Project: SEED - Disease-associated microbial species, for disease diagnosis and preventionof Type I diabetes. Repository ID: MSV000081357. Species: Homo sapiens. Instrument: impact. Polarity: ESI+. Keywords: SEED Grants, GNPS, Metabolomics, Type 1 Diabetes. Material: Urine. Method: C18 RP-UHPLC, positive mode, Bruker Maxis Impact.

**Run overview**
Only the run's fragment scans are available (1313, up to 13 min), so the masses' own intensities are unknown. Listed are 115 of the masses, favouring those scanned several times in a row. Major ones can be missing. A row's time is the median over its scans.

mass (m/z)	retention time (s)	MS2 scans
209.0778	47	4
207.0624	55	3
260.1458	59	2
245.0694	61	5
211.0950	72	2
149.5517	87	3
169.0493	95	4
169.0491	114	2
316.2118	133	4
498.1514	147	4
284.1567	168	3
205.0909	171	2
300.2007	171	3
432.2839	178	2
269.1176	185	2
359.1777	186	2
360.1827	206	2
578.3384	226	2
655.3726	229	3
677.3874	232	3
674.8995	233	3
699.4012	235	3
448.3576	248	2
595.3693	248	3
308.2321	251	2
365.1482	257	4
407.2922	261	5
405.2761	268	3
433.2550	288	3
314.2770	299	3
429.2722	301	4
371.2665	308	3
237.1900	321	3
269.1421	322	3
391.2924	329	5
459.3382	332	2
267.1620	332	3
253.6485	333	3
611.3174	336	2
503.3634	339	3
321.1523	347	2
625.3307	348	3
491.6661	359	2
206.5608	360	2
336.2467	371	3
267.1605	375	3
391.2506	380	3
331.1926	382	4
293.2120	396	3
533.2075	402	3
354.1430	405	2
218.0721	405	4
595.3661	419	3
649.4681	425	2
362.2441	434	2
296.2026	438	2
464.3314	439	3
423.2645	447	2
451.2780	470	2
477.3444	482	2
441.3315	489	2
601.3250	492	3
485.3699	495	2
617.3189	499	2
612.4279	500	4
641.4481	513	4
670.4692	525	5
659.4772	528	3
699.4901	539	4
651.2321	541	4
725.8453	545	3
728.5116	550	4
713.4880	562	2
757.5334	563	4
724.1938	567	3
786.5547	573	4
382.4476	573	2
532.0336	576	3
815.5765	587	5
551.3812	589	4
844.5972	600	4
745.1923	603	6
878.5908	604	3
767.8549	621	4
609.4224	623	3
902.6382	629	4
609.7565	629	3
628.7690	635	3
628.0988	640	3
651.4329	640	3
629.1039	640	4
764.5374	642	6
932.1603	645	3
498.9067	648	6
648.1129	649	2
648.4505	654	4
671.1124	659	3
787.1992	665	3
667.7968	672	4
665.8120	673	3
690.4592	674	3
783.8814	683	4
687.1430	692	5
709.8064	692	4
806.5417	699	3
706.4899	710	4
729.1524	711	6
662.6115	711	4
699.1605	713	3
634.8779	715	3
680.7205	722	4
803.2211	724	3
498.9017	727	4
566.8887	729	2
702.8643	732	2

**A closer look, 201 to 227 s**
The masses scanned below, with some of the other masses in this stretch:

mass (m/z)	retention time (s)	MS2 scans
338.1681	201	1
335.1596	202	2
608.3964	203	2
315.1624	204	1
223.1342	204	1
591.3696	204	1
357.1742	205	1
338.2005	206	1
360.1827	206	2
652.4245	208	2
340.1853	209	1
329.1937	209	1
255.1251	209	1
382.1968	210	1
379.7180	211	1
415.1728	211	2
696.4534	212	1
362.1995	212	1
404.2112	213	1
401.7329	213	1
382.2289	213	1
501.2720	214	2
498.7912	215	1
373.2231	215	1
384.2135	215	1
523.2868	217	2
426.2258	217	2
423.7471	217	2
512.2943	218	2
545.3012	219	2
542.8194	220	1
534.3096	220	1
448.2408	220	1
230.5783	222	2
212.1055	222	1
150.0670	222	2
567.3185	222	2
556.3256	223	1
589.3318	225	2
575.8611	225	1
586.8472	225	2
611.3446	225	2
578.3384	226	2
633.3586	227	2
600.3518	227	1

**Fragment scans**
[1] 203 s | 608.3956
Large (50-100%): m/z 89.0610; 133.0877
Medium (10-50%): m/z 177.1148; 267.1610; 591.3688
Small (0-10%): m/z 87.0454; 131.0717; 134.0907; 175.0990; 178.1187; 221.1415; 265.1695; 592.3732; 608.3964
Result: Precursor loses NH3 to 591.3688. By mass alone: 89.0610 C4H9O2+.

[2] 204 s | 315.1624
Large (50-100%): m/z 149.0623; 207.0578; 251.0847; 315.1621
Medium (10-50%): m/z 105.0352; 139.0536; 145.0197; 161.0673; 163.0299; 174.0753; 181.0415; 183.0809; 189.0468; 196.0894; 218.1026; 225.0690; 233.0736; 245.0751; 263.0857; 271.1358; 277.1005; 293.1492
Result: Tentative composition C19H23O4+. A better scan would help confirm this. Much of the strong signal is not assigned to this ion.

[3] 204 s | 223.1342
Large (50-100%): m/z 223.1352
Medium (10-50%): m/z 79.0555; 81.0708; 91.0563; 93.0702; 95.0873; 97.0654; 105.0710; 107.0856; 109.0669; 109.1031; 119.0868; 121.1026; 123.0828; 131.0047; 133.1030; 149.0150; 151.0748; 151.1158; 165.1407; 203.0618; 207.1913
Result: Tentative composition C13H19O3+.

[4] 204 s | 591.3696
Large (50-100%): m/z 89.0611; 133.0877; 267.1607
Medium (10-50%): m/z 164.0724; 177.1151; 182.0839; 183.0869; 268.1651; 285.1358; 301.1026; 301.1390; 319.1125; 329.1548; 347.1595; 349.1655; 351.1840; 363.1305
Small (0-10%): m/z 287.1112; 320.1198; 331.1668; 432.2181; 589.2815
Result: By mass alone: 89.0611 C4H9O2+.

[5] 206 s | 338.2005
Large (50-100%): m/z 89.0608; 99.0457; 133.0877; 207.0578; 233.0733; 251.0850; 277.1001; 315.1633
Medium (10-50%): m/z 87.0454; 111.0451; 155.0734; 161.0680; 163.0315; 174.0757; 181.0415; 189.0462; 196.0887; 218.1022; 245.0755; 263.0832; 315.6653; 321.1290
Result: By mass alone: 99.0457 C5H7O2+, 89.0608 C4H9O2+, 87.0454 C4H7O2+.

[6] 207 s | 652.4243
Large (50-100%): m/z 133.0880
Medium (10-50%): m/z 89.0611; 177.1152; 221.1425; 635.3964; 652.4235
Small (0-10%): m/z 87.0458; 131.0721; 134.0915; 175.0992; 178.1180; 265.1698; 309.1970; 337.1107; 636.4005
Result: Precursor loses NH3 to 635.3964. By mass alone: 89.0611 C4H9O2+.

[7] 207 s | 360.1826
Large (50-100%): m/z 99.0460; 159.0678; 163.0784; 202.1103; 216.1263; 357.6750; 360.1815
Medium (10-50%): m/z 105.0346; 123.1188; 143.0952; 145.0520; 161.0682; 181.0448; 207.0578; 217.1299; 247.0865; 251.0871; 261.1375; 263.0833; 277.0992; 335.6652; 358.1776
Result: By mass alone: 123.1188 C9H15+, 99.0460 C5H7O2+.

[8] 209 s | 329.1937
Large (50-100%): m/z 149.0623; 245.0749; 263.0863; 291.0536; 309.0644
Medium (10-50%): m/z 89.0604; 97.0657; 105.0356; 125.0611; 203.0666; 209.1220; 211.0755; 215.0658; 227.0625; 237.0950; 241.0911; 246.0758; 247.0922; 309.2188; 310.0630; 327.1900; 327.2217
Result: By mass alone: 89.0604 C4H9O2+.

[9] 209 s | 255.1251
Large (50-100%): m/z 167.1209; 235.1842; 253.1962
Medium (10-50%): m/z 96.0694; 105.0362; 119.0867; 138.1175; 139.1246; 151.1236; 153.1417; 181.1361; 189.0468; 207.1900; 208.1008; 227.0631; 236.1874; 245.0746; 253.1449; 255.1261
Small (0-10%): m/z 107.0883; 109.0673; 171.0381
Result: Tentative composition C13H19O5+. A better scan would help confirm this. Much of the strong signal is not assigned to this ion.

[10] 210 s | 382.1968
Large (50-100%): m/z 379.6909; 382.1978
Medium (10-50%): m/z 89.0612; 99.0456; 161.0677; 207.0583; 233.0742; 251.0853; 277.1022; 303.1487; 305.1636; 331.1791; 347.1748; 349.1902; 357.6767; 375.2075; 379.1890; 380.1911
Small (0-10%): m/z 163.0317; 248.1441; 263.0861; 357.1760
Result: By mass alone: 89.0612 C4H9O2+.

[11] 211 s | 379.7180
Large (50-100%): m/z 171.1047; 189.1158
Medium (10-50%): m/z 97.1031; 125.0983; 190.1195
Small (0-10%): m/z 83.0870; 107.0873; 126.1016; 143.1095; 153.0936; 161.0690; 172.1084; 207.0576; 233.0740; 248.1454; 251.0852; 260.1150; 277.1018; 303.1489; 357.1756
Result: By mass alone: 107.0873 C8H11+, 97.1031 C7H13+, 83.0870 C6H11+.

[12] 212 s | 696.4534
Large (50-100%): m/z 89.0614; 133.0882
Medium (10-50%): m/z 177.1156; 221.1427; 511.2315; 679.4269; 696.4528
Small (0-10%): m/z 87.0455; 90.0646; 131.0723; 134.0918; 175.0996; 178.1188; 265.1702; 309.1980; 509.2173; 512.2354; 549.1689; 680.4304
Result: Precursor loses NH3 to 679.4269. By mass alone: 89.0614 C4H9O2+, 87.0455 C4H7O2+.

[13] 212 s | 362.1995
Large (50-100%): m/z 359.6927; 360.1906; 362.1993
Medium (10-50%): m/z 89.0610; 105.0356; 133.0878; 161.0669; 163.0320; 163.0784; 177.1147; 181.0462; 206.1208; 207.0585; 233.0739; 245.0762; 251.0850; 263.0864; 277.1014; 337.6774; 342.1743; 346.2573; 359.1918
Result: By mass alone: 89.0610 C4H9O2+.

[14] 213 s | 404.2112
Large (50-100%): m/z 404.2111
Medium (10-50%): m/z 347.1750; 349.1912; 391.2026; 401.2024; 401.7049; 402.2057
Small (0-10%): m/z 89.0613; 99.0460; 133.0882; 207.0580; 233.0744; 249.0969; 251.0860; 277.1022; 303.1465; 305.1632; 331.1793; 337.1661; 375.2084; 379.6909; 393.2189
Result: By mass alone: 99.0460 C5H7O2+, 89.0613 C4H9O2+.

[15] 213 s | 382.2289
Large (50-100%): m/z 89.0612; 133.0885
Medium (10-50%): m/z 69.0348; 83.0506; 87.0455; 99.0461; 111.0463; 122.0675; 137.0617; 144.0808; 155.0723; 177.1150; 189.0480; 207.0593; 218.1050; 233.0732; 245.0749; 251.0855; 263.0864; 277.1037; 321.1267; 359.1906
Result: By mass alone: 99.0461 C5H7O2+, 89.0612 C4H9O2+, 87.0455 C4H7O2+.

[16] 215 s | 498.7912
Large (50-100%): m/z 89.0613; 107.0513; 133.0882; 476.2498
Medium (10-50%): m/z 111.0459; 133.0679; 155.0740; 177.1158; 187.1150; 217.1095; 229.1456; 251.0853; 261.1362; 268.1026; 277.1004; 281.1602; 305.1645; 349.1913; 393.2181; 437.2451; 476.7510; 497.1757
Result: By mass alone: 111.0459 C6H7O2+, 89.0613 C4H9O2+.

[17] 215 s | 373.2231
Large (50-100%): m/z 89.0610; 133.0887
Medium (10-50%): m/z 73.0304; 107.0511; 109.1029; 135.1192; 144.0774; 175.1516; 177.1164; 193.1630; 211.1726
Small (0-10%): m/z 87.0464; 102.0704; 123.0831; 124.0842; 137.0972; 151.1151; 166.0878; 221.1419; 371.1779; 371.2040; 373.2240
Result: Tentative composition C19H33O7+. Much of the strong signal is not assigned to this ion.

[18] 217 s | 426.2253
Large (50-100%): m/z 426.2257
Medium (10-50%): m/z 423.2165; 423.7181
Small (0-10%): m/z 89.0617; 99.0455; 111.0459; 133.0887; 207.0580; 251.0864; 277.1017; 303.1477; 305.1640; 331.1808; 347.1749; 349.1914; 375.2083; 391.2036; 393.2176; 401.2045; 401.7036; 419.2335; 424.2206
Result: By mass alone: 111.0459 C6H7O2+, 89.0617 C4H9O2+.

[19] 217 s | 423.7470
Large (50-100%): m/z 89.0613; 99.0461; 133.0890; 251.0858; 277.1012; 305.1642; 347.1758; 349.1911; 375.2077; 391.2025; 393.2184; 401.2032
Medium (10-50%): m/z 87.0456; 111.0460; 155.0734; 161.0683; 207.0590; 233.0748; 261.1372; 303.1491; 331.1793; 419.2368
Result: By mass alone: 111.0460 C6H7O2+, 89.0613 C4H9O2+, 87.0456 C4H7O2+.

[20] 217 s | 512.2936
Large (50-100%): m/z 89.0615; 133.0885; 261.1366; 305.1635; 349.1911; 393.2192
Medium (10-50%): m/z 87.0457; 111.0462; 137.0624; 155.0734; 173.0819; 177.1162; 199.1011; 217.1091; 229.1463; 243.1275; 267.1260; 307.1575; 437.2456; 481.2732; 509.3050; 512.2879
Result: By mass alone: 89.0615 C4H9O2+, 87.0457 C4H7O2+.

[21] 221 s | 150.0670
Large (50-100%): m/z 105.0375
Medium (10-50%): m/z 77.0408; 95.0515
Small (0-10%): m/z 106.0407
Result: Ion C7H8N3O+, likely [M+H]+ of C7H7N3O; structure open. Much of the strong signal is not assigned to this ion.

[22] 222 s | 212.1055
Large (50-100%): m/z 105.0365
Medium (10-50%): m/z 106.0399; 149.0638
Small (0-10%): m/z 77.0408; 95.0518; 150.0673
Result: Candidate ion formulas, none certain: C6H18N3O3S+, score 0.37.

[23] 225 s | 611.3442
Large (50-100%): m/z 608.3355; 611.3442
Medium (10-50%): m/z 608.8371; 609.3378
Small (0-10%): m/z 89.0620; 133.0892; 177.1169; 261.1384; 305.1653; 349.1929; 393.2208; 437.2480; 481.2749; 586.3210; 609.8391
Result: Tentative composition C33H47N4O7+. A better scan would help confirm this. Much of the strong signal is not assigned to this ion.

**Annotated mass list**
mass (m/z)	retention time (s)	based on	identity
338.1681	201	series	likely an ethoxylated polymer, in a series with steps of C2H4O
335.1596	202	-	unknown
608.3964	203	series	likely an ethoxylated polymer, in a series with steps of C2H4O
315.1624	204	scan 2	tentatively C19H23O4+ (the spectrum may be mixed)
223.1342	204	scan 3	tentatively C13H19O3+
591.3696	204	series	likely an ethoxylated polymer, in a series with steps of C2H4O
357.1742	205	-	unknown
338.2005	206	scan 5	unknown
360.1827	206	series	likely an ethoxylated polymer, in a series with steps of C2H4O
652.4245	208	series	likely an ethoxylated polymer, in a series with steps of C2H4O
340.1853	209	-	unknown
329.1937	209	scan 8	unknown
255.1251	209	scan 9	tentatively C13H19O5+ (the spectrum may be mixed)
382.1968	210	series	likely an ethoxylated polymer, in a series with steps of C2H4O
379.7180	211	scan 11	unknown
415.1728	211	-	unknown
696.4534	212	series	likely an ethoxylated polymer, in a series with steps of C2H4O
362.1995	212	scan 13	unknown
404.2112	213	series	likely an ethoxylated polymer, in a series with steps of C2H4O
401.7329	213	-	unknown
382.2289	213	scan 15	unknown
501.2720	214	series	likely an ethoxylated polymer, in a series with steps of C2H4O
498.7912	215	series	likely an ethoxylated polymer, in a series with steps of C2H4O
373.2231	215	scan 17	tentatively C19H33O7+ (the spectrum may be mixed)
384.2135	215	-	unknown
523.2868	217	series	likely an ethoxylated polymer, in a series with steps of C2H4O
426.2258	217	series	likely an ethoxylated polymer, in a series with steps of C2H4O
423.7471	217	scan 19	unknown
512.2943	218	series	likely an ethoxylated polymer, in a series with steps of C2H4O
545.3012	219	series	likely an ethoxylated polymer, in a series with steps of C2H4O
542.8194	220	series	likely an ethoxylated polymer, in a series with steps of C2H4O
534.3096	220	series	likely an ethoxylated polymer, in a series with steps of C2H4O
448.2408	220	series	likely an ethoxylated polymer, in a series with steps of C2H4O
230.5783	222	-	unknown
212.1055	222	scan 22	unknown
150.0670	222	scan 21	probably C7H7N3O [M+H]+ (the spectrum may be mixed)
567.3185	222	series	likely an ethoxylated polymer, in a series with steps of C2H4O
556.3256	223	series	likely an ethoxylated polymer, in a series with steps of C2H4O
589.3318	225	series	likely an ethoxylated polymer, in a series with steps of C2H4O
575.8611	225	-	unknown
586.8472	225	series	likely an ethoxylated polymer, in a series with steps of C2H4O
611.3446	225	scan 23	tentatively C33H47N4O7+ (the spectrum may be mixed)
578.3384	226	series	likely an ethoxylated polymer, in a series with steps of C2H4O
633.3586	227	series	likely an ethoxylated polymer, in a series with steps of C2H4O
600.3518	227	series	likely an ethoxylated polymer, in a series with steps of C2H4O